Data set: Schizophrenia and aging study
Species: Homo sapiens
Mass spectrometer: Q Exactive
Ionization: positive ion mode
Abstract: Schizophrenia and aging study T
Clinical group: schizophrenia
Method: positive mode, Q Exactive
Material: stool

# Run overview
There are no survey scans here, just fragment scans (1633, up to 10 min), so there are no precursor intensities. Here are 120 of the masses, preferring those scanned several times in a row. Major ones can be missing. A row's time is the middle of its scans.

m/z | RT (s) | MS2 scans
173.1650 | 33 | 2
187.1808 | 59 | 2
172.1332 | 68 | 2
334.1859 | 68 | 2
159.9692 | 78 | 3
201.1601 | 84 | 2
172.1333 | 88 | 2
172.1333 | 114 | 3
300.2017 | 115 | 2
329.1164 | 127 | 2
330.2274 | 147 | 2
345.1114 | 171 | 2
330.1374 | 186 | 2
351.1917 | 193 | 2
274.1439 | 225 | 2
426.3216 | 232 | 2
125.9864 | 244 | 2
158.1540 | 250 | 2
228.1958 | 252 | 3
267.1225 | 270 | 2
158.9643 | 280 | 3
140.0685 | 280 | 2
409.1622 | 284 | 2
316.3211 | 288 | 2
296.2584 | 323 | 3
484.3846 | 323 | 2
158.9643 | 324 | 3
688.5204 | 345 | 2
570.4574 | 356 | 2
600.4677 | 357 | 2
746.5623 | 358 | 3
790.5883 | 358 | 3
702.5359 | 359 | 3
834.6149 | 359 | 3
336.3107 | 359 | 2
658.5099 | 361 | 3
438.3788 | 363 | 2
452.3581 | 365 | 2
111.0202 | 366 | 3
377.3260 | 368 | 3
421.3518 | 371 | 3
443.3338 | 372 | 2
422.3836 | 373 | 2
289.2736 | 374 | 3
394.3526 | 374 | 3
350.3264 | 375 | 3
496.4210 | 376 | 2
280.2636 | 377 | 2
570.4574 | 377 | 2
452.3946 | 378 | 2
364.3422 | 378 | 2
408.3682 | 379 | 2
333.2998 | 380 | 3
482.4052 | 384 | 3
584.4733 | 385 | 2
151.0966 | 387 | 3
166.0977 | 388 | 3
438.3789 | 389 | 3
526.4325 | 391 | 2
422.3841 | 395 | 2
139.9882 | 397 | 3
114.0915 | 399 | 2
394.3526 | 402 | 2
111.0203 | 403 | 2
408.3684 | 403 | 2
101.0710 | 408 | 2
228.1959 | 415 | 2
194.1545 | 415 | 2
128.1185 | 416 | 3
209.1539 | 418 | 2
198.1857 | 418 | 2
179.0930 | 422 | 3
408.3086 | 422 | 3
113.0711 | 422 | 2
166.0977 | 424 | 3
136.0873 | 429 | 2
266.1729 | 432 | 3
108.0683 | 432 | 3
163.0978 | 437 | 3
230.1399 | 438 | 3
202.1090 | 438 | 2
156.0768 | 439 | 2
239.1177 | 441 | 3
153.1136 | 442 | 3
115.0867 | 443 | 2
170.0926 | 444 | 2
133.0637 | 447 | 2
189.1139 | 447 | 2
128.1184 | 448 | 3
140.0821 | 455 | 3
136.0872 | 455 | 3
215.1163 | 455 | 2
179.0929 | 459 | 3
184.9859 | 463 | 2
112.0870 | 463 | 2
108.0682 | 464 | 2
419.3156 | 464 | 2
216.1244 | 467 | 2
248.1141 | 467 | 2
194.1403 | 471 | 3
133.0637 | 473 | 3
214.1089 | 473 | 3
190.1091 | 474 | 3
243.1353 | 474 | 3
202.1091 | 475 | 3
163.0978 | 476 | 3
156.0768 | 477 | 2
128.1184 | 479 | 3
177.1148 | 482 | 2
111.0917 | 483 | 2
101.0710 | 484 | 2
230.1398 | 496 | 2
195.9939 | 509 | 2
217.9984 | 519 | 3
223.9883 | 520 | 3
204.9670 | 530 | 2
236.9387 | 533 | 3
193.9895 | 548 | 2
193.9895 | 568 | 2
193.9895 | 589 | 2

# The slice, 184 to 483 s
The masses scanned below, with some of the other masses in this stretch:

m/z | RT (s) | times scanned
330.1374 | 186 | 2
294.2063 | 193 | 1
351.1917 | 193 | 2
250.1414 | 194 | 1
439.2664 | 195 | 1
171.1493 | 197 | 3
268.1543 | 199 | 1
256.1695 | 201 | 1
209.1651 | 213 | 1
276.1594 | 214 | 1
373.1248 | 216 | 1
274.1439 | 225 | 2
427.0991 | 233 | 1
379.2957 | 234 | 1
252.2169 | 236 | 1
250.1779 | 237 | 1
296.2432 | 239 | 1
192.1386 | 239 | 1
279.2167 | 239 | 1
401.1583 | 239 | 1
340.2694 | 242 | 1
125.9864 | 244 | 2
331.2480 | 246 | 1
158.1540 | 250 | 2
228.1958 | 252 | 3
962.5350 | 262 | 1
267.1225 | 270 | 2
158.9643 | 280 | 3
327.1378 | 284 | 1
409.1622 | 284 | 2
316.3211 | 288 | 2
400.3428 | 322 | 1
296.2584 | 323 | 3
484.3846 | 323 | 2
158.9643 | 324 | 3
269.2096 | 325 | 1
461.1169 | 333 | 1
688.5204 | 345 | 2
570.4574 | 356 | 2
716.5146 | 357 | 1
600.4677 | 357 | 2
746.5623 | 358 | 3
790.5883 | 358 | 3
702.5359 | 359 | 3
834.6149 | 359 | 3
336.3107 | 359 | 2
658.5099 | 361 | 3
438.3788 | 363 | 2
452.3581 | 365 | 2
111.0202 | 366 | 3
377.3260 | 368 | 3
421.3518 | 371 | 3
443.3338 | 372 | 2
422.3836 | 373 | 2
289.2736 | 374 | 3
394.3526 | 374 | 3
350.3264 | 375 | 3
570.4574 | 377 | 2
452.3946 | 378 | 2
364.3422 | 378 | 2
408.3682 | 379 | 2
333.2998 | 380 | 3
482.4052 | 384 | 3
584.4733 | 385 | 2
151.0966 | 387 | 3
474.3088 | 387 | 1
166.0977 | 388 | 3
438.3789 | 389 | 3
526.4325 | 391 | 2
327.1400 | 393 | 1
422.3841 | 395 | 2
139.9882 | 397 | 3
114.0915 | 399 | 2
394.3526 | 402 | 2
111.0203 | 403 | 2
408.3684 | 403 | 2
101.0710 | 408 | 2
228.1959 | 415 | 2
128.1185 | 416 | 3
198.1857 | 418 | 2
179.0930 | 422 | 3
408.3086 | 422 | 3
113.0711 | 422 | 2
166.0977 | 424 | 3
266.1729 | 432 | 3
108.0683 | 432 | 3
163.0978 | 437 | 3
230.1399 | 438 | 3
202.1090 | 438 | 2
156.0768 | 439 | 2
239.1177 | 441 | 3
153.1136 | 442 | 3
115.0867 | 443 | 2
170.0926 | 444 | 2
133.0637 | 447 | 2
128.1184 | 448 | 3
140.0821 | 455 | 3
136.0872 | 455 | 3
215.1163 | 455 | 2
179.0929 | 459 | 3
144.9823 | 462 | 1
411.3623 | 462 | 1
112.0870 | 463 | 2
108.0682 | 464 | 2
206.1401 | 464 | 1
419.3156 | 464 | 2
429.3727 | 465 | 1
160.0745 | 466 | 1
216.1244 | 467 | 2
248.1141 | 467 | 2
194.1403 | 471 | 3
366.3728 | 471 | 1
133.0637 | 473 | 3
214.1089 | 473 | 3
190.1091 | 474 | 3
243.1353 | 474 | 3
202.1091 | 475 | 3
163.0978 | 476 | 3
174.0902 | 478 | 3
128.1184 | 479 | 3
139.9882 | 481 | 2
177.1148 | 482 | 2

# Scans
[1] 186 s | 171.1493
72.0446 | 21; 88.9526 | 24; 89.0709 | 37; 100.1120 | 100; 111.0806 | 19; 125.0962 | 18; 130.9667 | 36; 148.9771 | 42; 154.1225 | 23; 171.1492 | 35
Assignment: Tentative composition C9H19N2O+. Confidence 0.88.
Assigned peaks: 171.1492 C9H19N2O+ precursor; 154.1225 C9H16NO+; 125.0962 C8H13O+; 111.0806 C7H11O+; 100.1120 C6H14N+; 89.0709 C3H9N2O+; 72.0446 C3H6NO+

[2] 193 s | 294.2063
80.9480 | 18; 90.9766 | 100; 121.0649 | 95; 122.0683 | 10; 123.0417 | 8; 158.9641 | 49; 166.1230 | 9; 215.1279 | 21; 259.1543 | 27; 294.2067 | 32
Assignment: Tentative composition C17H28NO3+. Much of the strong signal is not assigned to this ion.

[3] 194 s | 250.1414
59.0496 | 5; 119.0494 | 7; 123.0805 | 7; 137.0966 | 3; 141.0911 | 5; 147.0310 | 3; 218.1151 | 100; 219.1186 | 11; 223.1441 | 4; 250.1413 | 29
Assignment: Ion formula C12H21NNaO3+; adduct and structure open. This ion alone may not settle the call. Confidence 0.96.
Assigned peaks: 250.1413 C12H21NNaO3+ precursor; 218.1151 C11H17NNaO2+; 141.0911 C8H13O2+; 123.0805 C8H11O+; 119.0494 C8H7O+; 59.0496 C3H7O+

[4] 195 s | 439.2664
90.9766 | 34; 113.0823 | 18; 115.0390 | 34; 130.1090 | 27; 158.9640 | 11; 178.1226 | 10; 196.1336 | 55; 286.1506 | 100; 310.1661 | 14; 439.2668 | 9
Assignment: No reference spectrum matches. Ranked ion formulas (unconfirmed): C20H35N6O5+ 0.18. Low-mass fragments fit 115.0390 C5H7O3+, 113.0823 C4H9N4+.

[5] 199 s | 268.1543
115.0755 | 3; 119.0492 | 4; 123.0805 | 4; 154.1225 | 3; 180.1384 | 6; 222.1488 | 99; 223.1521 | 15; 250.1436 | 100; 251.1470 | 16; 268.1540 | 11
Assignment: Ion C14H22NO4+, likely [M+H]+ of C14H21NO4; structure open. Confidence 0.94.
Assigned peaks: 268.1540 C14H22NO4+ precursor; 250.1436 C14H20NO3+; 222.1488 C13H20NO2+; 180.1384 C11H18NO+; 123.0805 C8H11O+

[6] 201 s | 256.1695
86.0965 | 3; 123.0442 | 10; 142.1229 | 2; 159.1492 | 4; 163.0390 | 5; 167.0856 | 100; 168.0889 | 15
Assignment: Ion formula C17H22NO+; adduct and structure open. Confidence 0.95.
Assigned peaks: 167.0856 C13H11+

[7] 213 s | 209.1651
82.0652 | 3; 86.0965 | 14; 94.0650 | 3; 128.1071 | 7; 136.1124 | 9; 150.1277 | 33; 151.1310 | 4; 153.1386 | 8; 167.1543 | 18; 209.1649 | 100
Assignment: Ion C12H21N2O+, likely [M+H]+ of C12H20N2O; structure open. Confidence 0.95.
Assigned peaks: 209.1649 C12H21N2O+ precursor; 167.1543 C10H19N2+; 153.1386 C9H17N2+; 150.1277 C10H16N+; 136.1124 C9H14N+; 128.1071 C7H14NO+; 94.0650 C6H8N+; 86.0965 C5H12N+; 82.0652 C5H8N+

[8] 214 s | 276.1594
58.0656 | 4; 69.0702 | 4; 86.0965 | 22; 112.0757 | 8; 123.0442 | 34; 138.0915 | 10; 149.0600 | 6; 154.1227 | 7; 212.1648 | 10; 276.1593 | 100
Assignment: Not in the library, but it fragments like Piperanine (O=C(C=CCCc1ccc2c(c1)OCO2)N1CCCCC1) offset by -12.0000 = -C. 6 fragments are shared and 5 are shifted. Likely C16H21NO3, observed as [M+H]+. The formula is firmer than the structure.
Assigned peaks: 276.1593 C16H22NO3+ precursor; 154.1227 C9H16NO+; 149.0600 C9H9O2+; 138.0915 C8H12NO+; 123.0442 C7H7O2+; 112.0757 C6H10NO+; 86.0965 C5H12N+; 69.0702 C5H9+

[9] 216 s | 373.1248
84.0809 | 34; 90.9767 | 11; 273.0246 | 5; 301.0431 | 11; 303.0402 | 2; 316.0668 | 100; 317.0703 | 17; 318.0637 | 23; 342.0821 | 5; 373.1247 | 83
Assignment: Ion C19H22ClN4S+, likely [M+H]+ of C19H21ClN4S; structure open. Confidence 0.96. Class: Benzodiazepines.
Assigned peaks: 373.1247 C19H22ClN4S+ precursor; 342.0821 C18H17ClN3S+; 316.0668 C16H15ClN3S+; 301.0431 C15H12ClN3S+•; 273.0246 C14H10ClN2S+; 84.0809 C5H10N+

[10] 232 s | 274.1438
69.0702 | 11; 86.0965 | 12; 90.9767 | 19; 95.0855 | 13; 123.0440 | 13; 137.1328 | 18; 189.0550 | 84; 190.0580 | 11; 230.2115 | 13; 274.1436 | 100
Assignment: [M+H]+ of C16H19NO3; best candidate, uncertain: O=C(C=CC=Cc1ccc(O)c(O)c1)N1CCCCC1. Confidence 0.51.
Candidates for C16H19NO3 [M+H]+, with the chance of each: 0.51 O=C(C=CC=Cc1ccc(O)c(O)c1)N1CCCCC1; 0.49 none of these
Assigned peaks: 274.1436 C16H20NO3+ precursor; 189.0550 C11H9O3+; 137.1328 C10H17+; 123.0440 C7H7O2+; 95.0855 C7H11+; 86.0965 C5H12N+; 69.0702 C5H9+

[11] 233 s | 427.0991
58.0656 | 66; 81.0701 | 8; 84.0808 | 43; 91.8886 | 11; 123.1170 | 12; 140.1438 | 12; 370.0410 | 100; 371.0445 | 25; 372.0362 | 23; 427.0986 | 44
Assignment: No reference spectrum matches. Ranked ion formulas (unconfirmed): C18H23N2O6S2+ 0.29; C21H20ClN4O2S+ 0.14. Low-mass fragments fit 140.1438 C9H18N+, 123.1170 C9H15+, 84.0808 C5H10N+, 81.0701 C6H9+, 58.0656 C3H8N+.

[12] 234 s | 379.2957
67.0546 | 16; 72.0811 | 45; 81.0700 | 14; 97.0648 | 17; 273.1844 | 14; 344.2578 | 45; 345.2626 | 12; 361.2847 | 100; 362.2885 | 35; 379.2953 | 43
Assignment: Ion C22H39N2O3+, likely [M+H]+ of C22H38N2O3; structure open. Confidence 0.90.
Assigned peaks: 379.2953 C22H39N2O3+ precursor; 361.2847 C22H37N2O2+; 344.2578 C22H34NO2+; 97.0648 C6H9O+; 81.0700 C6H9+; 72.0811 C4H10N+; 67.0546 C5H7+

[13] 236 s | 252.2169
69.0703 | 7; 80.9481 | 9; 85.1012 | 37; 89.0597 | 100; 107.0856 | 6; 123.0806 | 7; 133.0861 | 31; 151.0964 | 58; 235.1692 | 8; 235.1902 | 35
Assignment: Ion C12H30NO4+, likely [M+NH4]+ of C12H26O4; structure open. Confidence 0.96. Class: Organooxygen compounds.
Assigned peaks: 235.1902 C12H27O4+; 151.0964 C6H15O4+; 133.0861 C6H13O3+; 123.0806 C8H11O+; 107.0856 C8H11+; 89.0597 C4H9O2+; 85.1012 C6H13+; 69.0703 C5H9+

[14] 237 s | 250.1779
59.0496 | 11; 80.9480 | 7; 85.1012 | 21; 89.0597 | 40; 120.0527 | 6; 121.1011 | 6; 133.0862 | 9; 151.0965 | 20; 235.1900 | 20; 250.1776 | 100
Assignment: Ion formula C13H25NNaO2+; adduct and structure open. This ion alone may not settle the call. Confidence 0.91.
Assigned peaks: 250.1776 C13H25NNaO2+ precursor; 121.1011 C9H13+; 85.1012 C6H13+; 59.0496 C3H7O+

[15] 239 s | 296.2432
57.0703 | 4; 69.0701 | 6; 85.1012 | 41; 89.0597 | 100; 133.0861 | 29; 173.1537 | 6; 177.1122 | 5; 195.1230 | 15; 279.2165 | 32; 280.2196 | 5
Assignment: Ion C14H34NO5+, likely [M+NH4]+ of C14H30O5; structure open. Confidence 1.00.
Candidates for C14H30O5 [M+NH4]+, with the chance of each: 0.12 2-[2-[2-[2-(4-methylpentoxy)ethoxy]ethoxy]ethoxy]ethanol, CC(C)CCCOCCOCCOCCOCCO; 0.05 2-[2-[2-[2-(3-methylpentoxy)ethoxy]ethoxy]ethoxy]ethanol, CCC(C)CCOCCOCCOCCOCCO; 0.04 2-[2-[2-(2-hexoxyethoxy)ethoxy]ethoxy]ethanol, CCCCCCOCCOCCOCCOCCO (in silico); 0.79 none of these
Assigned peaks: 279.2165 C14H31O5+; 195.1230 C8H19O5+; 133.0861 C6H13O3+; 89.0597 C4H9O2+; 85.1012 C6H13+; 69.0701 C5H9+; 57.0703 C4H9+

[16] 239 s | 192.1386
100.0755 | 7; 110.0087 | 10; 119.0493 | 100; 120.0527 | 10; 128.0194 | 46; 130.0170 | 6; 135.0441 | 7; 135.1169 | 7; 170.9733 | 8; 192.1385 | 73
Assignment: Ion formula C12H18NO+; adduct and structure open. Confidence 1.00. Class: Benzene and substituted derivatives.
Assigned peaks: 192.1385 C12H18NO+ precursor; 135.1169 C10H15+; 119.0493 C8H7O+; 100.0755 C5H10NO+

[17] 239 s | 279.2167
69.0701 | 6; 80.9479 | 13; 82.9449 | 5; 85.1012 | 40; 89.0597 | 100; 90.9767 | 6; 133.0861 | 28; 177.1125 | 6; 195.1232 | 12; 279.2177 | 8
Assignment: Comes out with scan 15, and the two masses fit one molecule, C14H30O5, as [M+NH4]+ there and [M+H]+ here. So this ion is probably C14H31O5+.
Assigned peaks: 279.2177 C14H31O5+ precursor; 195.1232 C8H19O5+; 177.1125 C8H17O4+; 133.0861 C6H13O3+; 89.0597 C4H9O2+; 85.1012 C6H13+

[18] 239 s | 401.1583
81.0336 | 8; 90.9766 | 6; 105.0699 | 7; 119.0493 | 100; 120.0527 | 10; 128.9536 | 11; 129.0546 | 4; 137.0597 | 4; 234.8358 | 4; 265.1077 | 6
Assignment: Ion C22H25O7+, likely [M+H]+ of C22H24O7; structure open. Confidence 0.91.
Assigned peaks: 265.1077 C14H17O5+; 129.0546 C6H9O3+; 119.0493 C8H7O+; 105.0699 C8H9+; 81.0336 C5H5O+

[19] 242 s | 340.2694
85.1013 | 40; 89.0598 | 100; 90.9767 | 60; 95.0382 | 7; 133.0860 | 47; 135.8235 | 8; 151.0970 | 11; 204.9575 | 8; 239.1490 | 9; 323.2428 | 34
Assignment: Ion C16H38NO6+, likely [M+NH4]+ of C16H34O6; structure open. Confidence 0.96. Class: Organooxygen compounds.
Candidates for C16H34O6 [M+NH4]+, with the chance of each: 0.24 CCC(C)CCOCCOCCOCCOCCOCCO; 0.15 CC(C)CCCOCCOCCOCCOCCOCCO; 0.10 2-[2-[2-[2-(2-hexoxyethoxy)ethoxy]ethoxy]ethoxy]ethanol, CCCCCCOCCOCCOCCOCCOCCO; 0.04 CCCC(C)COCCOCCOCCOCCOCCO; 0.47 none of these
Assigned peaks: 323.2428 C16H35O6+; 239.1490 C10H23O6+; 151.0970 C6H15O4+; 133.0860 C6H13O3+; 89.0598 C4H9O2+; 85.1013 C6H13+

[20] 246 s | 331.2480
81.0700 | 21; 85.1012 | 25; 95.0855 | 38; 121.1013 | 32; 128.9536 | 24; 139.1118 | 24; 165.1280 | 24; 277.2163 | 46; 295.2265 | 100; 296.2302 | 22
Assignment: Ion C18H35O5+, likely [M+H]+ of C18H34O5; structure open. Confidence 0.97.
Assigned peaks: 295.2265 C18H31O3+; 277.2163 C18H29O2+; 165.1280 C11H17O+; 139.1118 C9H15O+; 121.1013 C9H13+; 95.0855 C7H11+; 85.1012 C6H13+; 81.0700 C6H9+

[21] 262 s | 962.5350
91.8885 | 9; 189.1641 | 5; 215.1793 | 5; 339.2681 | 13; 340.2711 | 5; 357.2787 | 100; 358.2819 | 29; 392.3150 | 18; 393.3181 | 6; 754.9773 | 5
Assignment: Tentatively CC(CCC(=O)O)C1CCC2C3CCC4CC(OS(=O)(=O)O)CCC4(C)C3CC(O)C12C or a related isomer (C24H40O7S, [2M+NH4]+). This ion alone may not settle the call. Confidence 0.62.
Assigned peaks: 357.2787 C24H37O2+; 339.2681 C24H35O+; 215.1793 C16H23+; 189.1641 C14H21+

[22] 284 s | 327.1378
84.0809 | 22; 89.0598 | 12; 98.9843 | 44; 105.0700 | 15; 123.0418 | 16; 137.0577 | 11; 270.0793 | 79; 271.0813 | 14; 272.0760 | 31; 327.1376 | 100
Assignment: [M+H]+ of C18H19ClN4; best candidate, uncertain: Clozapine, CN1CCN(C2=Nc3cc(Cl)ccc3Nc3ccccc32)CC1.

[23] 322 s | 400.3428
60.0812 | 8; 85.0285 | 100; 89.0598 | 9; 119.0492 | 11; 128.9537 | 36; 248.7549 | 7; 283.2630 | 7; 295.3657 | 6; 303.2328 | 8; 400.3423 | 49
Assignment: Tentative composition C23H46NO4+. Confidence 0.80.
Assigned peaks: 400.3423 C23H46NO4+ precursor; 283.2630 C18H35O2+; 119.0492 C8H7O+; 85.0285 C4H5O2+; 60.0812 C3H10N+

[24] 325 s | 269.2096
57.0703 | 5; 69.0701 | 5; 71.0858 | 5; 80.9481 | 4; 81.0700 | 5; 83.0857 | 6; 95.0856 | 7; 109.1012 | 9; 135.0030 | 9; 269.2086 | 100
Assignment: Tentative composition C14H30NaO3+. This ion alone may not settle the call. Confidence 0.56.
Assigned peaks: 269.2086 C14H30NaO3+ precursor; 109.1012 C8H13+; 95.0856 C7H11+; 83.0857 C6H11+; 81.0700 C6H9+; 71.0858 C5H11+; 69.0701 C5H9+; 57.0703 C4H9+

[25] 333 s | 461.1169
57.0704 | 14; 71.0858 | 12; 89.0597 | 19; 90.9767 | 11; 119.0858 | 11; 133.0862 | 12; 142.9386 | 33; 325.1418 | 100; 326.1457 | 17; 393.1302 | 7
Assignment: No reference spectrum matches. Formula: undetermined. Low-mass fragments fit 133.0862 C6H13O3+, 119.0858 C9H11+, 89.0597 C4H9O2+, 71.0858 C5H11+, 57.0704 C4H9+.

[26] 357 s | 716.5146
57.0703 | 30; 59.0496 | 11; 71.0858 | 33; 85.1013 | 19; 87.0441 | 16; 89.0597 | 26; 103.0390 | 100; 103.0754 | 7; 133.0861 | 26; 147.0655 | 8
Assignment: Tentatively CCCCCCCCCCCCCOCCOCCOCCOCCOCCOCCOCCOCCOCCOCCOCC(=O)O or a related isomer (C35H70O13, [M+NH4]+). Confidence 0.57.
Assigned peaks: 147.0655 C6H11O4+; 133.0861 C6H13O3+; 103.0754 C5H11O2+; 103.0390 C4H7O3+; 89.0597 C4H9O2+; 87.0441 C4H7O2+; 85.1013 C6H13+; 71.0858 C5H11+; 59.0496 C3H7O+; 57.0703 C4H9+

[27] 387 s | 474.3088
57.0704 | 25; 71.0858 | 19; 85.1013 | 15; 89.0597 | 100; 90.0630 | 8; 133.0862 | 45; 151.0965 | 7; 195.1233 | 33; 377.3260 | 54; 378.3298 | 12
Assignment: Tentatively CCCCCCCCCCCCCOCCOCCOCCOCCOS(=O)(=O)O or a related isomer (C21H44O8S, [M+NH4]+). Confidence 0.60.
Assigned peaks: 377.3260 C21H45O5+; 195.1233 C8H19O5+; 151.0965 C6H15O4+; 133.0862 C6H13O3+; 89.0597 C4H9O2+; 85.1013 C6H13+; 71.0858 C5H11+; 57.0704 C4H9+

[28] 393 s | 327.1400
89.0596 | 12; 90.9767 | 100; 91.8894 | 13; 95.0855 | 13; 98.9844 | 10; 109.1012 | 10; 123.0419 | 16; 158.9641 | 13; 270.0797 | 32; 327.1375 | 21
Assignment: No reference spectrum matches. Formula: undetermined. Low-mass fragments fit 109.1012 C8H13+, 95.0855 C7H11+, 89.0596 C4H9O2+.

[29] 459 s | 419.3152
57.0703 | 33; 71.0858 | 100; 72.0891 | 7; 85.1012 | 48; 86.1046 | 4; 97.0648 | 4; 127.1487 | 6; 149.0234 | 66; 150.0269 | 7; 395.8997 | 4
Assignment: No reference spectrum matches. Ranked ion formulas (unconfirmed): C26H43O4+ 0.78. Top candidate: [M+H]+ of C26H42O4. Under C26H43O4+: assigned ions: 149.0234 C8H5O3+, 127.1487 C9H19+, 85.1012 C6H13+, 71.0858 C5H11+, 57.0703 C4H9+.

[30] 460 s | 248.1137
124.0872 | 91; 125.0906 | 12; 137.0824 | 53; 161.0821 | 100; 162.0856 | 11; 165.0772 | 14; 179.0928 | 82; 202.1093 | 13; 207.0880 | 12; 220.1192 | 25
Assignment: Tentative composition C11H14N5O2+. Confidence 0.61.
Assigned peaks: 220.1192 C10H14N5O+; 207.0880 C9H11N4O2+; 202.1093 C10H12N5+; 179.0928 C8H11N4O+; 165.0772 C7H9N4O+; 161.0821 C8H9N4+; 137.0824 C6H9N4+; 124.0872 C6H10N3+

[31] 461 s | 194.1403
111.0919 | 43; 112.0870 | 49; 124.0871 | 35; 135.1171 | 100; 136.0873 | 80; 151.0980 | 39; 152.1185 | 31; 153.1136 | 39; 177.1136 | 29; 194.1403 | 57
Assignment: Tentative composition C9H16N5+. This scan alone may not settle the call. Confidence 0.81.
Assigned peaks: 194.1403 C9H16N5+ precursor; 153.1136 C7H13N4+; 152.1185 C8H14N3+; 151.0980 C7H11N4+; 136.0873 C7H10N3+; 124.0871 C6H10N3+; 112.0870 C5H10N3+; 111.0919 C6H11N2+

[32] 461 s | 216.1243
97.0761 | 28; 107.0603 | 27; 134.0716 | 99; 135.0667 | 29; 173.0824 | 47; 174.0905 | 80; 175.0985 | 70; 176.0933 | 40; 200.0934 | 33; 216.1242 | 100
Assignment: Ion formula C11H14N5+; adduct and structure open. This scan alone may not settle the call. Confidence 0.94.
Assigned peaks: 216.1242 C11H14N5+ precursor; 200.0934 C10H10N5+; 176.0933 C8H10N5+; 175.0985 C9H11N4+; 174.0905 C9H10N4+•; 173.0824 C9H9N4+; 135.0667 C6H7N4+; 134.0716 C7H8N3+; 107.0603 C6H7N2+; 97.0761 C5H9N2+

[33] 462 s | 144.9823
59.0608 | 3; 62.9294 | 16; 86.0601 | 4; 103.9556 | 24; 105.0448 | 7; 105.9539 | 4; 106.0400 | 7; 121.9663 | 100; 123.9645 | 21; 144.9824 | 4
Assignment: Likely inorganic or metal-containing ion. Confidence 0.80.

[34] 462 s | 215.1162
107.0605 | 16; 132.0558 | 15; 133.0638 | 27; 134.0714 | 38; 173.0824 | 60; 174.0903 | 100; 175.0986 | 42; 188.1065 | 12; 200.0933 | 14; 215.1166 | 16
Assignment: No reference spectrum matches. Formula: undetermined. Neutral losses: HCN to 188.1065. Low-mass fragments fit 173.0824 C9H9N4+, 107.0605 C6H7N2+.

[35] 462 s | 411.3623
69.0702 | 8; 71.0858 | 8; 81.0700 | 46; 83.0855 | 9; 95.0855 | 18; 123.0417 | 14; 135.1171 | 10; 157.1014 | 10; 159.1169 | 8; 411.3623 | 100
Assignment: Tentative composition C29H47O+. Confidence 0.76.
Candidates for C29H46O [M+H]+, with the chance of each: 0.13 Stigmasta-3,5-dien-7-one, CCC(CCC(C)C1CCC2C3C(=O)C=C4C=CCCC4(C)C3CCC12C)C(C)C; 0.07 C=C1C(=C)C2(C)C(CCC3C4CCC(C(C)CCCC(C)C)C4(C)CCC32)CC1=O; 0.07 CCC(C=CCC1CCC2C3CC(=O)C4CC=CCC4(C)C3CCC12CC)C(C)C; 0.04 CCC(CCC(C)C1CCC2C3CC(=O)C4=CC=CCC4(C)C3CCC12C)C(C)C; 0.04 stigmast-1,4-dien-3-one, CCC(CCC(C)C1CCC2C3CCC4=CC(=O)C=CC4(C)C3CCC12C)C(C)C; 0.65 none of these
Assigned peaks: 411.3623 C29H47O+ precursor; 159.1169 C12H15+; 157.1014 C12H13+; 135.1171 C10H15+; 95.0855 C7H11+; 83.0855 C6H11+; 81.0700 C6H9+; 71.0858 C5H11+; 69.0702 C5H9+

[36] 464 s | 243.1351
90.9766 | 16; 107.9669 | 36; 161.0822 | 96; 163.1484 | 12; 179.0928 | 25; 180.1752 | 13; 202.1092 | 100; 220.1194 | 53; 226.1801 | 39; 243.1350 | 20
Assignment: Ion formula C12H15N6+; adduct and structure open. This ion alone may not settle the call.

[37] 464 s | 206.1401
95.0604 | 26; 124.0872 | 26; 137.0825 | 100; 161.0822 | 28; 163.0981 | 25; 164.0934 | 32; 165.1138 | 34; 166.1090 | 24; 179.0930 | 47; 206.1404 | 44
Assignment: Tentative composition C10H16N5+. Confidence 0.68.
Assigned peaks: 206.1404 C10H16N5+ precursor; 166.1090 C7H12N5+; 165.1138 C8H13N4+; 164.0934 C7H10N5+; 163.0981 C8H11N4+; 161.0822 C8H9N4+; 137.0825 C6H9N4+; 124.0872 C6H10N3+; 95.0604 C5H7N2+

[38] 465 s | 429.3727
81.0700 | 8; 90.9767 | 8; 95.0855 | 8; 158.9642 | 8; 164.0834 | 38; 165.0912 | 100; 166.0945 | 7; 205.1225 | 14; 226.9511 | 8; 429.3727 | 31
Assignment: Ion C29H49O2+, likely [M+H]+ of C29H48O2; structure open. Confidence 0.76. Class: Prenol lipids.
Candidates, with the chance of each: 0.13 Cc1c(C)c2c(c(C)c1O)CCC(C)(C=CCC(C)CCCC(C)CCCC(C)C)O2 as [M+H]+; 0.07 Cc1c(C)c2c(c(C)c1O)CCC(C)(CCCC(C)CCCC(C)CCCC(C)(C)O)O2 as [M+H-H2O]+; 0.04 13-hydroxy-alpha-tocopherol, Cc1c(C)c2c(c(C)c1O)CCC(C)(CCCC(C)CCCC(C)CCCC(C)CO)O2 as [M+H-H2O]+; 0.76 none of these
Assigned peaks: 429.3727 C29H49O2+ precursor; 205.1225 C13H17O2+; 165.0912 C10H13O2+; 164.0834 C10H12O2+•; 95.0855 C7H11+; 81.0700 C6H9+

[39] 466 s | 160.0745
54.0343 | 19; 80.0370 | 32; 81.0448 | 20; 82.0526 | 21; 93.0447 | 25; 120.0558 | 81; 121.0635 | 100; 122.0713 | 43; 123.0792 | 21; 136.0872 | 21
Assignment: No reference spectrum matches. Formula: undetermined. Low-mass fragments fit 120.0558 C6H6N3+, 93.0447 C5H5N2+, 54.0343 C3H4N+.

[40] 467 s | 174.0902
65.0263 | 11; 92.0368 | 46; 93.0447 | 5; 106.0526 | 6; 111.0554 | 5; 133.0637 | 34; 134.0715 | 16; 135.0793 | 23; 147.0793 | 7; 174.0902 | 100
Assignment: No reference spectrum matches. Formula: undetermined. Neutral losses: HCN to 147.0793. Low-mass fragments fit 134.0715 C7H8N3+.

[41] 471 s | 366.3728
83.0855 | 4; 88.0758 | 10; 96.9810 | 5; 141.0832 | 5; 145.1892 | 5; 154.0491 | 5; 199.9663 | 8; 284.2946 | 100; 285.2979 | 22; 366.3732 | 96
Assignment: Ion C24H48NO+, likely [M+H]+ of C24H47NO; structure open. This scan alone may not settle the call. Confidence 0.91.
Candidates for C24H47NO [M+H]+, with the chance of each: 0.43 N-cyclohexyloctadecanamide, CCCCCCCCCCCCCCCCCC(=O)NC1CCCCC1; 0.57 none of these
Assigned peaks: 366.3732 C24H48NO+ precursor; 284.2946 C18H38NO+; 88.0758 C4H10NO+; 83.0855 C6H11+

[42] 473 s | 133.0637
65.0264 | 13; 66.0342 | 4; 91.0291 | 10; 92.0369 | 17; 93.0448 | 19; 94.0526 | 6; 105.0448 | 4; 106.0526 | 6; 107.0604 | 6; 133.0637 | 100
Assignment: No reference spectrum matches. Formula: undetermined. Neutral losses: HCN to 106.0526. Low-mass fragments fit 105.0448 C6H5N2+, 93.0448 C5H5N2+, 91.0291 C5H3N2+, 66.0342 C4H4N+.

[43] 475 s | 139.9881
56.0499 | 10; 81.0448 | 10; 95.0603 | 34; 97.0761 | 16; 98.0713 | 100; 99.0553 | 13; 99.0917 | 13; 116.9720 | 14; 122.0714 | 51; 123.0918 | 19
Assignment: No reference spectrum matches. Formula: undetermined.

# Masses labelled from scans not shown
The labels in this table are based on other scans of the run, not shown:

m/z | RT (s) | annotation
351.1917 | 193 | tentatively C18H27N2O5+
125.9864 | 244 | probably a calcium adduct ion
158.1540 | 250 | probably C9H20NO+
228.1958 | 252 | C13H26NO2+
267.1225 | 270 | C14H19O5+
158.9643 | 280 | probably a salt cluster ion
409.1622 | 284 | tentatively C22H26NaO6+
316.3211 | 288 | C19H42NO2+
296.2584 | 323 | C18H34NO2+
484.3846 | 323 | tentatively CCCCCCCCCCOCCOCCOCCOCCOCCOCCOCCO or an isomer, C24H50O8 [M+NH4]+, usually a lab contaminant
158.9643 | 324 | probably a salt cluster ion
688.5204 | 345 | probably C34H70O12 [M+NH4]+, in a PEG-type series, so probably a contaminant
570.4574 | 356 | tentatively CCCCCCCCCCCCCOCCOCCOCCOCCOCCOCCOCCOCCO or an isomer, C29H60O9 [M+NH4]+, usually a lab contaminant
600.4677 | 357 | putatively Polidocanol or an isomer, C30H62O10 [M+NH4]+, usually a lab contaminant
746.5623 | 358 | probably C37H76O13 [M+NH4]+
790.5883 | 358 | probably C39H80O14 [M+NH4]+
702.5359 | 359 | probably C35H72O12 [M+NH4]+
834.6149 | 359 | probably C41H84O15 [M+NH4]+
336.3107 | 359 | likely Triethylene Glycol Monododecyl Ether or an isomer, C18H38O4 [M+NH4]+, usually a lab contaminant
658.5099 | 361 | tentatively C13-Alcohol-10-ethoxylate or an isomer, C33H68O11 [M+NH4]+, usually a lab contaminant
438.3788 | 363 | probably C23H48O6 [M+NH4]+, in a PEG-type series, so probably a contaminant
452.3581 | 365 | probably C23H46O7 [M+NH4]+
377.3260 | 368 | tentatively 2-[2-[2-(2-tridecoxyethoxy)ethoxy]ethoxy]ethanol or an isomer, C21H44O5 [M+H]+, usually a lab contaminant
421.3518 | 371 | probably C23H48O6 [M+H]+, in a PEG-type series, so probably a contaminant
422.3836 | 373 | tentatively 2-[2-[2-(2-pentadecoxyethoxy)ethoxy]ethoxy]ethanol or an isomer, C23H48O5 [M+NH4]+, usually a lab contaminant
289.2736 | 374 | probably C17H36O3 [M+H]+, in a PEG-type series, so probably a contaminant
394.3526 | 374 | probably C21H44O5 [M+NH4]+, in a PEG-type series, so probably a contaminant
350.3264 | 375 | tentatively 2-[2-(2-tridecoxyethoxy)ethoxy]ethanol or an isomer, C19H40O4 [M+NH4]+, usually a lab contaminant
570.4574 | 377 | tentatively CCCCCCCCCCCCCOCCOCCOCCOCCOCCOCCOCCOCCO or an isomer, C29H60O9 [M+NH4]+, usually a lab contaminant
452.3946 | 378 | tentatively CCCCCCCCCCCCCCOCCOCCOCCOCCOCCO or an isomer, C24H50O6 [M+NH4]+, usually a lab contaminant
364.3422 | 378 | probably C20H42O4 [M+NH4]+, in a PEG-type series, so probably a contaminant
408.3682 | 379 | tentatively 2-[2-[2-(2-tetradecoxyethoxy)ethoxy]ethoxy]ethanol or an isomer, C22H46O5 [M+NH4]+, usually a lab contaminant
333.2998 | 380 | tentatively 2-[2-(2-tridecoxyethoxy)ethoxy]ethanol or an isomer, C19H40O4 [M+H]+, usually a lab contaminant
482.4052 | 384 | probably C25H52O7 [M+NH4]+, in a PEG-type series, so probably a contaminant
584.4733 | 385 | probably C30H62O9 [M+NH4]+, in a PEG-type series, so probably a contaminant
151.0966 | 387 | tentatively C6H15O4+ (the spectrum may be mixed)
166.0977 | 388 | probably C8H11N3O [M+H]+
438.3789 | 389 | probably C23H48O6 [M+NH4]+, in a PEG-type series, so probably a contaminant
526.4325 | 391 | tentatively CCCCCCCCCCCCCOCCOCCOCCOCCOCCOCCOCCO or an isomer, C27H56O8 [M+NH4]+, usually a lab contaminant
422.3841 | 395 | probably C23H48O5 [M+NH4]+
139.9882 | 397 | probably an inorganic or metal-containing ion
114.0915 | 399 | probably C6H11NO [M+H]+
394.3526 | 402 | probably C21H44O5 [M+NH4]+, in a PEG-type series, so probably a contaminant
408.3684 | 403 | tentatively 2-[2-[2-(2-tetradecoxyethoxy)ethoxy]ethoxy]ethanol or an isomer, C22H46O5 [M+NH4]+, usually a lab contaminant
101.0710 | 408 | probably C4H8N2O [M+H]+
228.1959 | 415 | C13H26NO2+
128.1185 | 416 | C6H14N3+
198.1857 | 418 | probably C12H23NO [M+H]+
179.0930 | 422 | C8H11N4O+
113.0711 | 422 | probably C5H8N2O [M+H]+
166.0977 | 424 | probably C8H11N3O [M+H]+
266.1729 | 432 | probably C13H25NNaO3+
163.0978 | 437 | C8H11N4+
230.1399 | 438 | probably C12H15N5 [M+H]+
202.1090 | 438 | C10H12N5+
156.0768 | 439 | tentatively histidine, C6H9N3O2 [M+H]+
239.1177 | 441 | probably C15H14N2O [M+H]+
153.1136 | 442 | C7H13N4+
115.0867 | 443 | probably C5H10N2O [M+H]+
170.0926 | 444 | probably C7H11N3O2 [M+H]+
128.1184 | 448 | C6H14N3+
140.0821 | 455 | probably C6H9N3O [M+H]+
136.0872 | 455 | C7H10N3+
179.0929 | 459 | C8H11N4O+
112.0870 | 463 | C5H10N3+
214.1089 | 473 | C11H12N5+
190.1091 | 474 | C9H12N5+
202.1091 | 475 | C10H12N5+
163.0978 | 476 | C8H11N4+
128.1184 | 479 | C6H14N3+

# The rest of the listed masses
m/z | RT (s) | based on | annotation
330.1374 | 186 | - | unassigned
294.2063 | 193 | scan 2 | tentatively C17H28NO3+ (the spectrum may be mixed)
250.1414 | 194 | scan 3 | probably C12H21NNaO3+
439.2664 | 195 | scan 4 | unassigned
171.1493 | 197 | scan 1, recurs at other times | tentatively C9H19N2O+ (perhaps background, or a peak's tail)
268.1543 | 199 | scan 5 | probably C14H21NO4 [M+H]+
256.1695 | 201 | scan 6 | C17H22NO+
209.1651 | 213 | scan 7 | probably C12H20N2O [M+H]+
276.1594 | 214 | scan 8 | probably C16H21NO3 [M+H]+
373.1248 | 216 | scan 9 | probably C19H21ClN4S [M+H]+
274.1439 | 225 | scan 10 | tentatively O=C(C=CC=Cc1ccc(O)c(O)c1)N1CCCCC1, C16H19NO3 [M+H]+
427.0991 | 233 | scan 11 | unassigned
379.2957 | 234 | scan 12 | probably C22H38N2O3 [M+H]+
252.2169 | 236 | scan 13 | probably C12H26O4 [M+NH4]+
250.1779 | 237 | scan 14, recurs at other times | probably C13H25NNaO2+ (perhaps background, or a peak's tail)
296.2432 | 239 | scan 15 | probably C14H30O5 [M+NH4]+
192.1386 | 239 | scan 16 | C12H18NO+
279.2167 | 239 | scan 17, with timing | probably [M+H]+ of the molecule that gives 296.2432 (C14H30O5)
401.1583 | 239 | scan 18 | probably C22H24O7 [M+H]+
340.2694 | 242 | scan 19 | probably C16H34O6 [M+NH4]+
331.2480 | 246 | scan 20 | probably C18H34O5 [M+H]+
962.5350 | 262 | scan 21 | tentatively CC(CCC(=O)O)C1CCC2C3CCC4CC(OS(=O)(=O)O)CCC4(C)C3CC(O)C12C or an isomer, C24H40O7S [2M+NH4]+
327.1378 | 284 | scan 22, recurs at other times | tentatively Clozapine, C18H19ClN4 [M+H]+ (perhaps background, or a peak's tail)
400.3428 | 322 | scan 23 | tentatively C23H46NO4+
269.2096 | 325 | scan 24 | tentatively C14H30NaO3+
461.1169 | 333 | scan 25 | unassigned
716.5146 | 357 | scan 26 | tentatively CCCCCCCCCCCCCOCCOCCOCCOCCOCCOCCOCCOCCOCCOCCOCC(=O)O or an isomer, C35H70O13 [M+NH4]+, usually a lab contaminant
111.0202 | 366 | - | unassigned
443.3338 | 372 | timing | probably [M+Na]+ of the molecule that gives 421.3518 (C23H48O6), in a PEG-type series, so probably a contaminant
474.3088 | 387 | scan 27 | tentatively CCCCCCCCCCCCCOCCOCCOCCOCCOS(=O)(=O)O or an isomer, C21H44O8S [M+NH4]+, usually a lab contaminant
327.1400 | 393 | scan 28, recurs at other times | unassigned (perhaps background, or a peak's tail)
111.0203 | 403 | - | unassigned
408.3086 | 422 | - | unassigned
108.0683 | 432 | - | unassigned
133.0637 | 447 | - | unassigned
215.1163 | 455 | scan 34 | unassigned
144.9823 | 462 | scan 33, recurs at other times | probably an inorganic or metal-containing ion (perhaps background, or a peak's tail)
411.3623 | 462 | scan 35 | tentatively C29H47O+
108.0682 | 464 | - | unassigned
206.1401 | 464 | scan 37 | tentatively C10H16N5+
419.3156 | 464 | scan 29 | unassigned
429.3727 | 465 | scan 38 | probably C29H48O2 [M+H]+
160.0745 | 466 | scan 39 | unassigned
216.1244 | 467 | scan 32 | probably C11H14N5+
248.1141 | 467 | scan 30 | tentatively C11H14N5O2+
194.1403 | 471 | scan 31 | tentatively C9H16N5+
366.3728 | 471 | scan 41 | probably C24H47NO [M+H]+
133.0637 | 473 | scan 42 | unassigned
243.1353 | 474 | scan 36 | probably C12H15N6+
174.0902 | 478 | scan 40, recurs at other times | unassigned (perhaps background, or a peak's tail)
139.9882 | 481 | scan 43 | unassigned
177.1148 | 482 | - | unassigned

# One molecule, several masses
- At 239 s, 2 masses probably come from one molecule, C14H30O5: 296.2432 [M+NH4]+ and 279.2167 [M+H]+.
- At 371 s, 2 masses probably come from one molecule, C23H48O6, in a PEG-type series, so probably a contaminant: 421.3518 [M+H]+ and 443.3338 [M+Na]+.